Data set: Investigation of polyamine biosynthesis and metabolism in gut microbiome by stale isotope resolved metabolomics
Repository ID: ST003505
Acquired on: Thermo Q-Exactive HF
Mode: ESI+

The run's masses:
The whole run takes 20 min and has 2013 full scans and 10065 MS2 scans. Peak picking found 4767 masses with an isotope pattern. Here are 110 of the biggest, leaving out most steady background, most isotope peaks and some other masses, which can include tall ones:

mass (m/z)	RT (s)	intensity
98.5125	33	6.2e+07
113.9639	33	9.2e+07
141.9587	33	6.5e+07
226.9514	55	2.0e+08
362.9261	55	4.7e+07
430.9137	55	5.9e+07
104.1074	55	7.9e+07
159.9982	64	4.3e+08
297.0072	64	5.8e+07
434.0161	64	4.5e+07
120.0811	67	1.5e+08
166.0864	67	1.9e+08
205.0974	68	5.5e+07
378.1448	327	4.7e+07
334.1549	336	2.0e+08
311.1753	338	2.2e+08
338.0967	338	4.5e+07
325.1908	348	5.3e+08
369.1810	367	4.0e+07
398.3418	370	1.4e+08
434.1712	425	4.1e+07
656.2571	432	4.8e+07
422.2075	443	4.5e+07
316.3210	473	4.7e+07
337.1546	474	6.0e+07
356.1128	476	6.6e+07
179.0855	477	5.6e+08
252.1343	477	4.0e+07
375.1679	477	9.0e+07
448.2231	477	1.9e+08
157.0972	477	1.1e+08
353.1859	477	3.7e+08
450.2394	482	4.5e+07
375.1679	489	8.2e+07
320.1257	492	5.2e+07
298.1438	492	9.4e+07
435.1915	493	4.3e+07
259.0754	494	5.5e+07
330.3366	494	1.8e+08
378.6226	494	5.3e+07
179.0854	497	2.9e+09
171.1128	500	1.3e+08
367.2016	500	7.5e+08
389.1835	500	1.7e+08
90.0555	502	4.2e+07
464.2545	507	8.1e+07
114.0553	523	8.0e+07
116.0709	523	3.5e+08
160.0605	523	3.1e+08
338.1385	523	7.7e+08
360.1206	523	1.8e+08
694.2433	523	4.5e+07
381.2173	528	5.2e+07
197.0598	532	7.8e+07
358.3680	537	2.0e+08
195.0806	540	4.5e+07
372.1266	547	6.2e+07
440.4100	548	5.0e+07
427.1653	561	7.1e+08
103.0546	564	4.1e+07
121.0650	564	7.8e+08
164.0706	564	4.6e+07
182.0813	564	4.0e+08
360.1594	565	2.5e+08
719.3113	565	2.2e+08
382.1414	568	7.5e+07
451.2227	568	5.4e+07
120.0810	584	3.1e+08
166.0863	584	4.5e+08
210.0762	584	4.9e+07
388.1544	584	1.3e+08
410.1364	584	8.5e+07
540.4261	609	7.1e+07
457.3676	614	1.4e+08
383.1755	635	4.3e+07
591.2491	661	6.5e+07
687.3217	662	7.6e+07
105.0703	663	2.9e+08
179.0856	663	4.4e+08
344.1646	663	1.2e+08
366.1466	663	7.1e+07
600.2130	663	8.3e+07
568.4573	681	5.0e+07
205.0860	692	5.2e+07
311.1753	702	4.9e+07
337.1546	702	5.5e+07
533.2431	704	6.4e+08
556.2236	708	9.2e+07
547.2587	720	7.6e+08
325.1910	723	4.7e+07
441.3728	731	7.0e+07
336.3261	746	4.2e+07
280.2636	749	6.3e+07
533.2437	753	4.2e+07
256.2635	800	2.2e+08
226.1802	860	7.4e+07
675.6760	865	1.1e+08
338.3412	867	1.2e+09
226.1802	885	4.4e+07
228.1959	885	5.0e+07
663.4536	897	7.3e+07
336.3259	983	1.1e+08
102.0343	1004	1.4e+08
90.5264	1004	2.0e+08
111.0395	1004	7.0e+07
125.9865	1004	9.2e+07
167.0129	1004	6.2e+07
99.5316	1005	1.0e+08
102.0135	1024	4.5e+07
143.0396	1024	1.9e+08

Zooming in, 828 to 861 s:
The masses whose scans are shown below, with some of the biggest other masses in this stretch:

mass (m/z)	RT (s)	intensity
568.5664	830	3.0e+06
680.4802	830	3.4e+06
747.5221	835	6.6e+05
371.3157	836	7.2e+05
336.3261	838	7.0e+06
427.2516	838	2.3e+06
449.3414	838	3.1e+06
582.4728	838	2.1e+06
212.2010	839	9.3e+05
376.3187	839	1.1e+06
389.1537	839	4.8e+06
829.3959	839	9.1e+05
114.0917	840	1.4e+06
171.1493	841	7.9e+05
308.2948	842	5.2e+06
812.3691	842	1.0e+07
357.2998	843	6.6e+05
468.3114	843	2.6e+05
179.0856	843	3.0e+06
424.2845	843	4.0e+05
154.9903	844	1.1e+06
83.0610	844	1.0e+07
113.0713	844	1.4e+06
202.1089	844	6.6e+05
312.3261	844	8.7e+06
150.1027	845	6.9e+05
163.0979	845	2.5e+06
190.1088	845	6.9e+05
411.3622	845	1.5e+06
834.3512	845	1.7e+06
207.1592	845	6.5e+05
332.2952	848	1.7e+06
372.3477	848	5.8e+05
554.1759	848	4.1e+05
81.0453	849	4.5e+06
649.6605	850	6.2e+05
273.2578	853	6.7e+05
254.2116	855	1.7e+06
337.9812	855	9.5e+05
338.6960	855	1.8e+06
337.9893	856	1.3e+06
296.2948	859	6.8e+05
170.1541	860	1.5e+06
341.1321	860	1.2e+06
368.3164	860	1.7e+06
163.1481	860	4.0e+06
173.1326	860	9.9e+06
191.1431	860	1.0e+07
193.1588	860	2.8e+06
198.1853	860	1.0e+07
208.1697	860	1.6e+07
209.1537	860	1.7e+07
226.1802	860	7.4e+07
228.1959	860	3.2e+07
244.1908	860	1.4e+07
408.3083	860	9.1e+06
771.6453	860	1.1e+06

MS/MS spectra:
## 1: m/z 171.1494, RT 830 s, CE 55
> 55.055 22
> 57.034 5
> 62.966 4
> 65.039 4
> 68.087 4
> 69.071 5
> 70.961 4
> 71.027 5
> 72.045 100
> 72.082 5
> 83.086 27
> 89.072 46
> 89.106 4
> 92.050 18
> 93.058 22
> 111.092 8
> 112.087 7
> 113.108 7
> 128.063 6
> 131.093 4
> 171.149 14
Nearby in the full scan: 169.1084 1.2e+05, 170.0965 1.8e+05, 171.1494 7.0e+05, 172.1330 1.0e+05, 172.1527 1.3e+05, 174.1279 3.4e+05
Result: Likely formula C9H18N2O ([M+H]+, ion C9H19N2O+). Estimated probability 0.87.
Structure candidates for C9H18N2O [M+H]+, most likely first: 3-Cyclohexyl-1,1-dimethylurea, CN(C)C(=O)NC1CCCCC1 (0.17); something else (0.83)
Fragment ions: m/z 55.055 C4H7+; m/z 57.034 C3H5O+; m/z 65.039 C5H5+; m/z 69.071 C5H9+; m/z 72.045 C3H6NO+ loss of C6H13N; m/z 72.082 C4H10N+ loss of C5H9NO; m/z 83.086 C6H11+ loss of C3H8N2O; m/z 89.072 C3H9N2O+ loss of C6H10; m/z 92.050 C6H6N+; m/z 93.058 C6H7N+•; m/z 111.092 C6H11N2+ loss of C3H8O; m/z 113.108 C6H13N2+ loss of C3H6O; m/z 171.149 precursor

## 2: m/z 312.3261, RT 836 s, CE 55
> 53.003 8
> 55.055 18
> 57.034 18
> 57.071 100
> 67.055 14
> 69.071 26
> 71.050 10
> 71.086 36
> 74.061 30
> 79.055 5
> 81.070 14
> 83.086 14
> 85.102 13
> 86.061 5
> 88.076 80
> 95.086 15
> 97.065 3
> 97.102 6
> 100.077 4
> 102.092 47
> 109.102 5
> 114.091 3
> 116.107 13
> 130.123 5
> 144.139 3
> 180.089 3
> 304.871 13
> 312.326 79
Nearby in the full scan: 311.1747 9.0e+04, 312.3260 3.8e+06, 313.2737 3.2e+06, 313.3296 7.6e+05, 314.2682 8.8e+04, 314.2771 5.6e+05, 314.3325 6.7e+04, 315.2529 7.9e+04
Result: Tentatively Icosanamide, CCCCCCCCCCCCCCCCCCCC(N)=O or a related isomer (C20H41NO, [M+H]+). Estimated probability 0.52.
Structure candidates for C20H41NO [M+H]+, most likely first: Icosanamide, CCCCCCCCCCCCCCCCCCCC(N)=O (0.35); something else (0.65)
Fragment ions: m/z 55.055 C4H7+; m/z 57.034 C3H5O+; m/z 57.071 C4H9+; m/z 67.055 C5H7+; m/z 69.071 C5H9+; m/z 71.050 C4H7O+; m/z 71.086 C5H11+; m/z 74.061 C3H8NO+; m/z 79.055 C6H7+; m/z 81.070 C6H9+; m/z 83.086 C6H11+; m/z 85.102 C6H13+; m/z 86.061 C4H8NO+; m/z 88.076 C4H10NO+; m/z 95.086 C7H11+; m/z 97.102 C7H13+; m/z 102.092 C5H12NO+; m/z 109.102 C8H13+; m/z 116.107 C6H14NO+; m/z 130.123 C7H16NO+; m/z 312.326 precursor

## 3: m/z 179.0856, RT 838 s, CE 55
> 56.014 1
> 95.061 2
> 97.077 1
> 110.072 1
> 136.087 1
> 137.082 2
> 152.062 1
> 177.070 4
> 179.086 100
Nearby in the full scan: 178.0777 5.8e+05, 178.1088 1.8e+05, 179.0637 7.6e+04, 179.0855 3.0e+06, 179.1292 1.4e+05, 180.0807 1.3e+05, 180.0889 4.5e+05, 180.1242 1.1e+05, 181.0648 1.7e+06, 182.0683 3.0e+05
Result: The ion is C14H11+. A better scan would help confirm this.

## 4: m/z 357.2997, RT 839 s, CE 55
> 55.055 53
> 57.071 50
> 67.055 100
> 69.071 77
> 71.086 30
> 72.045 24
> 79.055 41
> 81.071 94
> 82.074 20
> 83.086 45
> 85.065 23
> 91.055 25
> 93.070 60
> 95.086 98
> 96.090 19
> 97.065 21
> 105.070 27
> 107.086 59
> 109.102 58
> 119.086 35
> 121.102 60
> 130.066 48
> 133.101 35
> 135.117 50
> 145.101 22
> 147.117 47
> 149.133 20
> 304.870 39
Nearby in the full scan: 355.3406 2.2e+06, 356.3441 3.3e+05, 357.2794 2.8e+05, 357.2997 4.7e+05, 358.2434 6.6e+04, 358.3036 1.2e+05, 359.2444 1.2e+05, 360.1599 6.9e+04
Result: [M+H]+ of MG 18:1, C21H40O4. Estimated probability 0.90.
Fragment ions: m/z 55.055 C4H7+; m/z 57.071 C4H9+; m/z 67.055 C5H7+; m/z 69.071 C5H9+; m/z 71.086 C5H11+; m/z 79.055 C6H7+; m/z 81.071 C6H9+; m/z 83.086 C6H11+; m/z 85.065 C5H9O+; m/z 91.055 C7H7+; m/z 93.070 C7H9+; m/z 95.086 C7H11+; m/z 97.065 C6H9O+; m/z 105.070 C8H9+; m/z 107.086 C8H11+; m/z 109.102 C8H13+; m/z 119.086 C9H11+; m/z 121.102 C9H13+; m/z 133.101 C10H13+; m/z 135.117 C10H15+; m/z 145.101 C11H13+; m/z 147.117 C11H15+; m/z 149.133 C11H17+

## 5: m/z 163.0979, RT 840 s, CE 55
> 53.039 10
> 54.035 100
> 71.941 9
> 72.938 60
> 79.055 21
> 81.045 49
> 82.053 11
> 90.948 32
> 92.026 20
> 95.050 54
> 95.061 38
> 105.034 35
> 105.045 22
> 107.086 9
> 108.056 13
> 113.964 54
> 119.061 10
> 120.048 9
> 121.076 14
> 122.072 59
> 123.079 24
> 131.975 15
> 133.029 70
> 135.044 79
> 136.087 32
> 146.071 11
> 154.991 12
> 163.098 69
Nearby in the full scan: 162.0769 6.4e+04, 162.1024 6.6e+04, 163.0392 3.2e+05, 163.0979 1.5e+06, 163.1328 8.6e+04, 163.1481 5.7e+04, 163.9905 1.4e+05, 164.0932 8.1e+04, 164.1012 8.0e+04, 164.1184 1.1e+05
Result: The ion is C8H11N4+.

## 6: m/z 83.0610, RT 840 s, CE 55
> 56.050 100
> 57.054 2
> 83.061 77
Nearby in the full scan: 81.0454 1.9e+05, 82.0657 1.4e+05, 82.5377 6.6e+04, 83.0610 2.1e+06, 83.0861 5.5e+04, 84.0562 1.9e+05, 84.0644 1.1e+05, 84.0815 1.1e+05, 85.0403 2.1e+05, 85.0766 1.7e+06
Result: Likely formula C4H6N2 ([M+H]+, ion C4H7N2+). Estimated probability 0.83.
Structure candidates for C4H6N2 [M+H]+, most likely first: Fomepizole, Cc1cn[nH]c1 (0.29); 4-methylimidazole, Cc1cnc[nH]1 (0.08); 1-Methylimidazole, Cn1ccnc1 (0.08); 2-Methylimidazole, Cc1ncc[nH]1 (0.04); something else (0.51)
Fragment ions: m/z 56.050 C3H6N+ loss of HCN; m/z 83.061 precursor

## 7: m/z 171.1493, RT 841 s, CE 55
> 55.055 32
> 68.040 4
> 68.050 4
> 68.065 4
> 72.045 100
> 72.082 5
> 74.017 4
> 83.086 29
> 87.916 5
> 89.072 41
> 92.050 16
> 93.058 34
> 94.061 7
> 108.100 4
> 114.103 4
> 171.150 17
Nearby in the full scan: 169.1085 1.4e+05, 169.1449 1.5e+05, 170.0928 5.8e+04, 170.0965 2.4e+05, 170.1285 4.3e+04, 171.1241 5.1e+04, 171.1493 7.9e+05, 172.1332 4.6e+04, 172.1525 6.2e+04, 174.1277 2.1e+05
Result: Likely formula C9H18N2O ([M+H]+, ion C9H19N2O+). Estimated probability 0.88.
Structure candidates for C9H18N2O [M+H]+, most likely first: 3-Cyclohexyl-1,1-dimethylurea, CN(C)C(=O)NC1CCCCC1 (0.17); something else (0.83)
Fragment ions: m/z 55.055 C4H7+; m/z 68.050 C4H6N+; m/z 72.045 C3H6NO+ loss of C6H13N; m/z 72.082 C4H10N+ loss of C5H9NO; m/z 83.086 C6H11+ loss of C3H8N2O; m/z 89.072 C3H9N2O+ loss of C6H10; m/z 92.050 C6H6N+; m/z 93.058 C6H7N+•; m/z 171.150 precursor

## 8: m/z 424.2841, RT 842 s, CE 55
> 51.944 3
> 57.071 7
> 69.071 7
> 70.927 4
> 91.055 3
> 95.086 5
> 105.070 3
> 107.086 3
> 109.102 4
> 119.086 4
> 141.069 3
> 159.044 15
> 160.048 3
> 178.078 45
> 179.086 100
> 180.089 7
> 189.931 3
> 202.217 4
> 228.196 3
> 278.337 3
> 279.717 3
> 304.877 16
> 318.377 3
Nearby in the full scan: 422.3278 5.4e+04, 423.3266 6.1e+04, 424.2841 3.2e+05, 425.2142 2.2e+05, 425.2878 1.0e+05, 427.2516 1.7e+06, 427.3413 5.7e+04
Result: Tentative formulas, best first: C27H38NO3+, score 0.52. The first would be C27H37NO3 as [M+H]+. Under C27H38NO3+: assigned product ions: 179.086 C14H11+, 159.044 C10H7O2+, 119.086 C9H11+, 95.086 C7H11+, 69.071 C5H9+, 57.071 C4H9+.

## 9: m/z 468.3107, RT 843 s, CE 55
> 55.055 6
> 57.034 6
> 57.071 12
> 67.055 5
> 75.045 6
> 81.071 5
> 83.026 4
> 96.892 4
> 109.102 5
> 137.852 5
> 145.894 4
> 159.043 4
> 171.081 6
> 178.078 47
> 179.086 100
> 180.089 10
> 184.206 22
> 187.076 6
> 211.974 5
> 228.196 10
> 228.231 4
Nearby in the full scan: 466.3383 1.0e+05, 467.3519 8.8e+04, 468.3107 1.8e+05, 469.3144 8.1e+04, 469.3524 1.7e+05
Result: Ion formula probably C29H42NO4+. Estimated probability 0.67.
Fragment ions: m/z 55.055 C4H7+; m/z 57.034 C3H5O+; m/z 57.071 C4H9+; m/z 67.055 C5H7+; m/z 75.045 C3H7O2+; m/z 81.071 C6H9+; m/z 109.102 C8H13+; m/z 171.081 C12H11O+; m/z 178.078 C14H10+•; m/z 179.086 C14H11+; m/z 184.206 C12H26N+; m/z 187.076 C12H11O2+; m/z 228.196 C13H26NO2+

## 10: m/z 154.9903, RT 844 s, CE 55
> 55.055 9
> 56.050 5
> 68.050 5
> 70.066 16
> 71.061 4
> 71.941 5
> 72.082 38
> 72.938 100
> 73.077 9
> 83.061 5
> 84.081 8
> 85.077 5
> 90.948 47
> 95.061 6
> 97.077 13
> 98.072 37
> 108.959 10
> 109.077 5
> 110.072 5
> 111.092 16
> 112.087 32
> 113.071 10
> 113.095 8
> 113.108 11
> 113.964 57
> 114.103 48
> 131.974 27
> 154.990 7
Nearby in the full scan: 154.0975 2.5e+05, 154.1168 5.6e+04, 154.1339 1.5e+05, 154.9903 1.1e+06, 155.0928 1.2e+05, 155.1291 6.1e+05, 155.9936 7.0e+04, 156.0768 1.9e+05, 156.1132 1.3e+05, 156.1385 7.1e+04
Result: No confident match or formula.

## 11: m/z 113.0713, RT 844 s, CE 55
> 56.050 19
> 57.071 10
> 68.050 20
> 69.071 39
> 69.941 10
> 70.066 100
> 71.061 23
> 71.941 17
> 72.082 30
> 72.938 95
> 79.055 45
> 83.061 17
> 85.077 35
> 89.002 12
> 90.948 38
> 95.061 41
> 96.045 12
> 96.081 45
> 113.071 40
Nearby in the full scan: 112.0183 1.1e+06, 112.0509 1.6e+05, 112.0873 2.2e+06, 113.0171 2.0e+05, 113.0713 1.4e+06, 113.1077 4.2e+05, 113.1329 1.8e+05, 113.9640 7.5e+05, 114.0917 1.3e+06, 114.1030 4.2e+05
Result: Ion formula probably C5H9N2O+.

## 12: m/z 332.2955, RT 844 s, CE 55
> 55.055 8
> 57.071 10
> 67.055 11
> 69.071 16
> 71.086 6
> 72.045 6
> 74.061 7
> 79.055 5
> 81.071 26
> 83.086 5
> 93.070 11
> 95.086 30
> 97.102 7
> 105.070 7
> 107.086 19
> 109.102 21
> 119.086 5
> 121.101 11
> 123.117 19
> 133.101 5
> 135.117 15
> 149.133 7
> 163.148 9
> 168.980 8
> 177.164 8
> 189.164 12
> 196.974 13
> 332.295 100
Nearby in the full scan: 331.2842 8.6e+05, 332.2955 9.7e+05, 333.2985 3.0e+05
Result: The ion is C22H38NO+. Estimated probability 1.00.
Fragment ions: m/z 55.055 C4H7+; m/z 57.071 C4H9+; m/z 67.055 C5H7+; m/z 69.071 C5H9+; m/z 71.086 C5H11+; m/z 72.045 C3H6NO+; m/z 74.061 C3H8NO+; m/z 79.055 C6H7+; m/z 81.071 C6H9+; m/z 83.086 C6H11+; m/z 93.070 C7H9+; m/z 95.086 C7H11+; m/z 97.102 C7H13+; m/z 105.070 C8H9+; m/z 107.086 C8H11+; m/z 109.102 C8H13+; m/z 119.086 C9H11+; m/z 121.101 C9H13+; m/z 123.117 C9H15+; m/z 133.101 C10H13+; m/z 135.117 C10H15+; m/z 149.133 C11H17+; m/z 163.148 C12H19+; m/z 177.164 C13H21+; m/z 189.164 C14H21+; m/z 332.295 precursor

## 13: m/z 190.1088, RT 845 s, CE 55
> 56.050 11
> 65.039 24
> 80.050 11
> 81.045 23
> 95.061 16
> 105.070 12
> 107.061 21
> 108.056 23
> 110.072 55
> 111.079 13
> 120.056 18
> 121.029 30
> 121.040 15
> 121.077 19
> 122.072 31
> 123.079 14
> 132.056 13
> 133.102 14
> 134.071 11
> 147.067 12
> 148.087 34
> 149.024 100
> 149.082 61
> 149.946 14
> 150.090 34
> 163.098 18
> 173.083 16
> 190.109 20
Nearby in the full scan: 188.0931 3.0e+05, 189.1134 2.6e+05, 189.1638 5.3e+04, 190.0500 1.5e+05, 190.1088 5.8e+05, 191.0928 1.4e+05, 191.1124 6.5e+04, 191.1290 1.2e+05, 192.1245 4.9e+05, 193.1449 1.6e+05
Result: The ion is C9H12N5+. Estimated probability 0.93.
Fragment ions: m/z 56.050 C3H6N+; m/z 65.039 C5H5+; m/z 80.050 C5H6N+; m/z 81.045 C4H5N2+; m/z 95.061 C5H7N2+ loss of C4H5N3; m/z 107.061 C6H7N2+ loss of C3H5N3; m/z 108.056 C5H6N3+ loss of C4H6N2; m/z 110.072 C5H8N3+ loss of C4H4N2; m/z 120.056 C6H6N3+ loss of C3H6N2; m/z 121.077 C7H9N2+ loss of C2H3N3; m/z 122.072 C6H8N3+ loss of C3H4N2; m/z 123.079 C6H9N3+•; m/z 132.056 C7H6N3+ loss of C2H6N2; m/z 134.071 C7H8N3+ loss of C2H4N2; m/z 147.067 C7H7N4+ loss of C2H5N; m/z 148.087 C8H10N3+ loss of CH2N2; m/z 149.082 C7H9N4+ loss of C2H3N; m/z 150.090 C7H10N4+•; m/z 163.098 C8H11N4+ loss of HCN; m/z 173.083 C9H9N4+ loss of NH3; m/z 190.109 precursor

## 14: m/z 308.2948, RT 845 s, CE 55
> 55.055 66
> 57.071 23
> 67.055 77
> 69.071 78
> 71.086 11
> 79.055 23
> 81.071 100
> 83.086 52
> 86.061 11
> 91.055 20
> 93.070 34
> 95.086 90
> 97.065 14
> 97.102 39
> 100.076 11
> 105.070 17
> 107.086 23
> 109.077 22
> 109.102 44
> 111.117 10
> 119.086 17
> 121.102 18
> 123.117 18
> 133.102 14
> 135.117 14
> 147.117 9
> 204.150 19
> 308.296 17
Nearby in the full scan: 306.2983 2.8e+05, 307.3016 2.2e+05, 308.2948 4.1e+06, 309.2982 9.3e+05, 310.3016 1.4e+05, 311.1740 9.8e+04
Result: A weak lead: FA 20:2 amide, C20H37NO, [M+H]+. Estimated probability 0.58.
Fragment ions: m/z 55.055 C4H7+; m/z 57.071 C4H9+; m/z 67.055 C5H7+; m/z 69.071 C5H9+; m/z 71.086 C5H11+; m/z 79.055 C6H7+; m/z 81.071 C6H9+; m/z 83.086 C6H11+; m/z 86.061 C4H8NO+; m/z 91.055 C7H7+; m/z 93.070 C7H9+; m/z 95.086 C7H11+; m/z 97.065 C6H9O+; m/z 97.102 C7H13+; m/z 100.076 C5H10NO+; m/z 105.070 C8H9+; m/z 107.086 C8H11+; m/z 109.102 C8H13+; m/z 111.117 C8H15+; m/z 119.086 C9H11+; m/z 121.102 C9H13+; m/z 123.117 C9H15+; m/z 133.102 C10H13+; m/z 135.117 C10H15+; m/z 147.117 C11H15+; m/z 308.296 precursor

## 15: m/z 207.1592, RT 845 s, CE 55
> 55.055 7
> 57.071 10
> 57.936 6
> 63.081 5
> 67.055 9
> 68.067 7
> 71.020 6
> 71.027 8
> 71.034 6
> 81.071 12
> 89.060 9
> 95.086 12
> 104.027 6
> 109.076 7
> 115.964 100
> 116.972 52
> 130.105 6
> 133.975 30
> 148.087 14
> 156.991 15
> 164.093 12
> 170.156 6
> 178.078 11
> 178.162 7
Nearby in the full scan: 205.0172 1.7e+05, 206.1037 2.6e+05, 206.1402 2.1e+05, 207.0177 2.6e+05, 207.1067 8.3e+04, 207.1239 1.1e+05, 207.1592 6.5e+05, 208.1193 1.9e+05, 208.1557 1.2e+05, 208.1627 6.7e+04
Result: Ion formula probably C10H23O4+. The call may need more than this one scan. Some main peaks are unassigned, so the spectrum may be mixed.

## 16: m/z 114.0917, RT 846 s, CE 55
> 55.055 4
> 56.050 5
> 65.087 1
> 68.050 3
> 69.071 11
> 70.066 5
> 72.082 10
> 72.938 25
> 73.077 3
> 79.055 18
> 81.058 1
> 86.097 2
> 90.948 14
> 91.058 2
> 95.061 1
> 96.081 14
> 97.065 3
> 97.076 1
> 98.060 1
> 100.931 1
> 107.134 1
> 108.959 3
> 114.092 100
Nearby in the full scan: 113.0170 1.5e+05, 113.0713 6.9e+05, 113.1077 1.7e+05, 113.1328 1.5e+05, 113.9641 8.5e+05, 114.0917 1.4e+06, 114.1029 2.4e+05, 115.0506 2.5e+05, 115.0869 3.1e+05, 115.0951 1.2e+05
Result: Likely formula C6H11NO ([M+H]+, ion C6H12NO+). Estimated probability 0.75.
Structure candidates, most likely first: Caprolactam, OC1=NCCCCC1 as [M+H]+ (0.12); Aminocaproic acid, NCCCCCC(=O)O as [M+H-H2O]+ (0.04); Leucine, CC(C)CC(N)C(=O)O as [M+H-H2O]+ (0.04); 3-iminohexan-2-one, CCCC(=N)C(C)=O as [M+H]+ (0.03); something else (0.77)
Fragment ions: m/z 55.055 C4H7+ loss of C2H5NO; m/z 56.050 C3H6N+ loss of C3H6O; m/z 68.050 C4H6N+ loss of C2H6O; m/z 69.071 C5H9+ loss of CH3NO; m/z 70.066 C4H8N+ loss of C2H4O; m/z 72.082 C4H10N+ loss of C2H2O; m/z 79.055 C6H7+ loss of H2O + NH3; m/z 86.097 C5H12N+ loss of CO; m/z 96.081 C6H10N+ loss of H2O; m/z 97.065 C6H9O+ loss of NH3; m/z 98.060 C5H8NO+ loss of CH4; m/z 114.092 precursor

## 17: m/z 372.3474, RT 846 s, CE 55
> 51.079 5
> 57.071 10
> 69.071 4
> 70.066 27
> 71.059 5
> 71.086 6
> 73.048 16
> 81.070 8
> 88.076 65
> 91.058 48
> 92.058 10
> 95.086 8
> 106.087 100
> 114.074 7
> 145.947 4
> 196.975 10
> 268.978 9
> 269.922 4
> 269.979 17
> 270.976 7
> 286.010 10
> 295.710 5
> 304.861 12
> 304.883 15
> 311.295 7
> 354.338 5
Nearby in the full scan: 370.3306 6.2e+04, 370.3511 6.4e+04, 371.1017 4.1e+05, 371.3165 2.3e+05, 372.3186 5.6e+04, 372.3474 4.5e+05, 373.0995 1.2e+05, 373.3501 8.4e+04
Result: Likely formula C22H45NO3 ([M+H]+, ion C22H46NO3+). Estimated probability 0.98.
Structure candidates for C22H45NO3 [M+H]+, most likely first: N,N-bis(2-hydroxyethyl)octadecanamide, CCCCCCCCCCCCCCCCCC(=O)N(CCO)CCO (0.49); something else (0.51)
Fragment ions: m/z 57.071 C4H9+; m/z 69.071 C5H9+; m/z 70.066 C4H8N+; m/z 71.086 C5H11+; m/z 81.070 C6H9+; m/z 88.076 C4H10NO+; m/z 95.086 C7H11+; m/z 106.087 C4H12NO2+; m/z 311.295 C20H39O2+ loss of C2H7NO; m/z 354.338 C22H44NO2+ loss of H2O

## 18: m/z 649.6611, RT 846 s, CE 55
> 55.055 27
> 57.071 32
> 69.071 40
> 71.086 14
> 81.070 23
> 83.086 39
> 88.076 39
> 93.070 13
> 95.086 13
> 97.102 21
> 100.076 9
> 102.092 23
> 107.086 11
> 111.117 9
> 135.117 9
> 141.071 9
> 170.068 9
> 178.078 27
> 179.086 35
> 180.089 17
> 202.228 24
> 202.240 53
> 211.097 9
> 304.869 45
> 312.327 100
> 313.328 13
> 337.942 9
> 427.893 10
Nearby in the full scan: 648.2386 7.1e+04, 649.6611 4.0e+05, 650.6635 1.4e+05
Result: Fragments with one fitting formula: 141.071 C11H9+, 111.117 C8H15+, 107.086 C8H11+, 102.092 C5H12NO+, 100.076 C5H10NO+, 97.102 C7H13+, 95.086 C7H11+, 93.070 C7H9+, 88.076 C4H10NO+, 83.086 C6H11+, 81.070 C6H9+, 71.086 C5H11+.

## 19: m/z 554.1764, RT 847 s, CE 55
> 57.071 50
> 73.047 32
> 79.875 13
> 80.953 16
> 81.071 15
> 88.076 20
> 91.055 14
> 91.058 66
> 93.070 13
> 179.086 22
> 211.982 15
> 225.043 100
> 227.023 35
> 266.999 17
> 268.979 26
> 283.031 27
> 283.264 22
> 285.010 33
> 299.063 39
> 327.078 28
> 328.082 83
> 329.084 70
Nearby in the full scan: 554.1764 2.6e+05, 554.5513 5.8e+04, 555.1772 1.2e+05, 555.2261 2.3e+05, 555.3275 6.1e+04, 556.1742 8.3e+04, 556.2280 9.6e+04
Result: Fragments with one fitting formula: 93.070 C7H9+, 88.076 C4H10NO+, 81.071 C6H9+.

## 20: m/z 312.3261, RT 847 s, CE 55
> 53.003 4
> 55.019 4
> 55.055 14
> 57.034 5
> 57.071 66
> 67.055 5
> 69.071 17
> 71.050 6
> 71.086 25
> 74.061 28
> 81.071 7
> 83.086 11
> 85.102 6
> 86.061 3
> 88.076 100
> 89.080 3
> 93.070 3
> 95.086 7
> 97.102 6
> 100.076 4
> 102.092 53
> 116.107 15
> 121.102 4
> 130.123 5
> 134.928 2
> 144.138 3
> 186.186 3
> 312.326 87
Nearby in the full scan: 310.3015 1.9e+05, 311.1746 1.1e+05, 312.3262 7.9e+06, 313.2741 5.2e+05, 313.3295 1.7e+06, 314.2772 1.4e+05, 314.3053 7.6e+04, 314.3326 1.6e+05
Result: The ion is C20H42NO+. Estimated probability 1.00.
Fragment ions: m/z 55.055 C4H7+; m/z 57.034 C3H5O+; m/z 57.071 C4H9+; m/z 67.055 C5H7+; m/z 69.071 C5H9+; m/z 71.050 C4H7O+; m/z 71.086 C5H11+; m/z 74.061 C3H8NO+; m/z 81.071 C6H9+; m/z 83.086 C6H11+; m/z 85.102 C6H13+; m/z 88.076 C4H10NO+; m/z 95.086 C7H11+; m/z 97.102 C7H13+; m/z 100.076 C5H10NO+; m/z 102.092 C5H12NO+; m/z 116.107 C6H14NO+; m/z 121.102 C9H13+; m/z 130.123 C7H16NO+; m/z 312.326 precursor

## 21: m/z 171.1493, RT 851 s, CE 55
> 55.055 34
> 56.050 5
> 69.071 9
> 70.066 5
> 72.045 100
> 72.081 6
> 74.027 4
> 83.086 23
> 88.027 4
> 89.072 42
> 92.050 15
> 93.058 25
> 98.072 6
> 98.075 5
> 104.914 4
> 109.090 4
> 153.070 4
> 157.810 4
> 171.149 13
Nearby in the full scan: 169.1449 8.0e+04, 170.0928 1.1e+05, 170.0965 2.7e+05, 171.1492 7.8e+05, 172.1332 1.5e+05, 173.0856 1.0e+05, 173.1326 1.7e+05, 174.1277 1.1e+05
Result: Likely formula C9H18N2O ([M+H]+, ion C9H19N2O+). Estimated probability 0.87.
Structure candidates for C9H18N2O [M+H]+, most likely first: 3-Cyclohexyl-1,1-dimethylurea, CN(C)C(=O)NC1CCCCC1 (0.17); something else (0.83)
Fragment ions: m/z 55.055 C4H7+; m/z 56.050 C3H6N+; m/z 69.071 C5H9+; m/z 70.066 C4H8N+; m/z 72.045 C3H6NO+ loss of C6H13N; m/z 72.081 C4H10N+ loss of C5H9NO; m/z 83.086 C6H11+ loss of C3H8N2O; m/z 89.072 C3H9N2O+ loss of C6H10; m/z 92.050 C6H6N+; m/z 93.058 C6H7N+•; m/z 171.149 precursor

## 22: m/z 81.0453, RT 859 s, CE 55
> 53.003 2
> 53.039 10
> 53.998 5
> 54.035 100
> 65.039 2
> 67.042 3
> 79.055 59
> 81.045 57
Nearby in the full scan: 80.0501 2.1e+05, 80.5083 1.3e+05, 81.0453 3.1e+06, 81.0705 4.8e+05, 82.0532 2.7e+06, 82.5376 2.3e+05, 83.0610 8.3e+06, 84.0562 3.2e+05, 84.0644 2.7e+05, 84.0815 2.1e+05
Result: Likely formula C4H4N2 ([M+H]+, ion C4H5N2+). Estimated probability 0.75.
Structure candidates for C4H4N2 [M+H]+, most likely first: Pyrazine, c1cnccn1 (0.28); Pyrimidine, c1cncnc1 (0.16); Pyridazine, c1ccnnc1 (0.05); something else (0.51)
Fragment ions: m/z 54.035 C3H4N+ loss of HCN; m/z 81.045 precursor

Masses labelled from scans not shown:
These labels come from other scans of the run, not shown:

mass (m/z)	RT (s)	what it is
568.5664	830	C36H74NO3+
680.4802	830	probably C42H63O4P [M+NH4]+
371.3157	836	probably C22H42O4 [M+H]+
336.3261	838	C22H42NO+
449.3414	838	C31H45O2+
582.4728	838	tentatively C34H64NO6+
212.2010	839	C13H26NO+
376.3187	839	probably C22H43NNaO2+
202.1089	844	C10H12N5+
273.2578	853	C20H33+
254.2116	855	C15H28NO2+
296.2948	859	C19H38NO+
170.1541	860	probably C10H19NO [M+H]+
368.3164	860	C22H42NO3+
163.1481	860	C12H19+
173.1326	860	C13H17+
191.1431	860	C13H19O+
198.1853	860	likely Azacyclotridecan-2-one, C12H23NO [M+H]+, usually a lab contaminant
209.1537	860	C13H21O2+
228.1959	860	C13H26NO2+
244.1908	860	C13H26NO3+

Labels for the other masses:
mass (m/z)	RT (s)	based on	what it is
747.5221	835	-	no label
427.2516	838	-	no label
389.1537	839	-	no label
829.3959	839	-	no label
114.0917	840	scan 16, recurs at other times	probably C6H11NO [M+H]+ (perhaps background, or a peak's tail)
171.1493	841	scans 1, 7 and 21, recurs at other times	probably C9H18N2O [M+H]+ (perhaps background, or a peak's tail)
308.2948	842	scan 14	tentatively FA 20:2 amide, C20H37NO [M+H]+
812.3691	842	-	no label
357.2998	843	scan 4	MG 18:1, C21H40O4 [M+H]+
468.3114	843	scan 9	tentatively C29H42NO4+
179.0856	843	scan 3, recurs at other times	probably C14H11+ (perhaps background, or a peak's tail)
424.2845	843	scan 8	no label
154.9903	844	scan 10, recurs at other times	no label (perhaps background, or a peak's tail)
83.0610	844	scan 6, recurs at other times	probably C4H6N2 [M+H]+ (perhaps background, or a peak's tail)
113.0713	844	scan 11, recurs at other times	tentatively C5H9N2O+ (perhaps background, or a peak's tail)
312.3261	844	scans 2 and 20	tentatively Icosanamide or an isomer, C20H41NO [M+H]+
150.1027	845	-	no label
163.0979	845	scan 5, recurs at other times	probably C8H11N4+ (perhaps background, or a peak's tail)
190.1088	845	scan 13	C9H12N5+
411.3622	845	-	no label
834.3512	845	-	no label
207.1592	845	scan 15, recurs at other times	tentatively C10H23O4+ (the spectrum may be mixed) (perhaps background, or a peak's tail)
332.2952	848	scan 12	C22H38NO+
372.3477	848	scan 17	probably C22H45NO3 [M+H]+
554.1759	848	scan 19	no label
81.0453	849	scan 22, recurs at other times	probably C4H4N2 [M+H]+ (perhaps background, or a peak's tail)
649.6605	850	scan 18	no label
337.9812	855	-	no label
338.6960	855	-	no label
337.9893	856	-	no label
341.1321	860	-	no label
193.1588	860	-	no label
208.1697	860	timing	probably [M+H-2H2O]+ of the molecule that gives 244.1908 (C13H25NO3)
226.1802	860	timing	probably [M+H-H2O]+ of the molecule that gives 244.1908 (C13H25NO3)
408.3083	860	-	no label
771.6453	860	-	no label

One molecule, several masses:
- At 860 s, 3 masses probably come from one molecule, C13H25NO3: 244.1908 [M+H]+, 226.1802 [M+H-H2O]+ and 208.1697 [M+H-2H2O]+.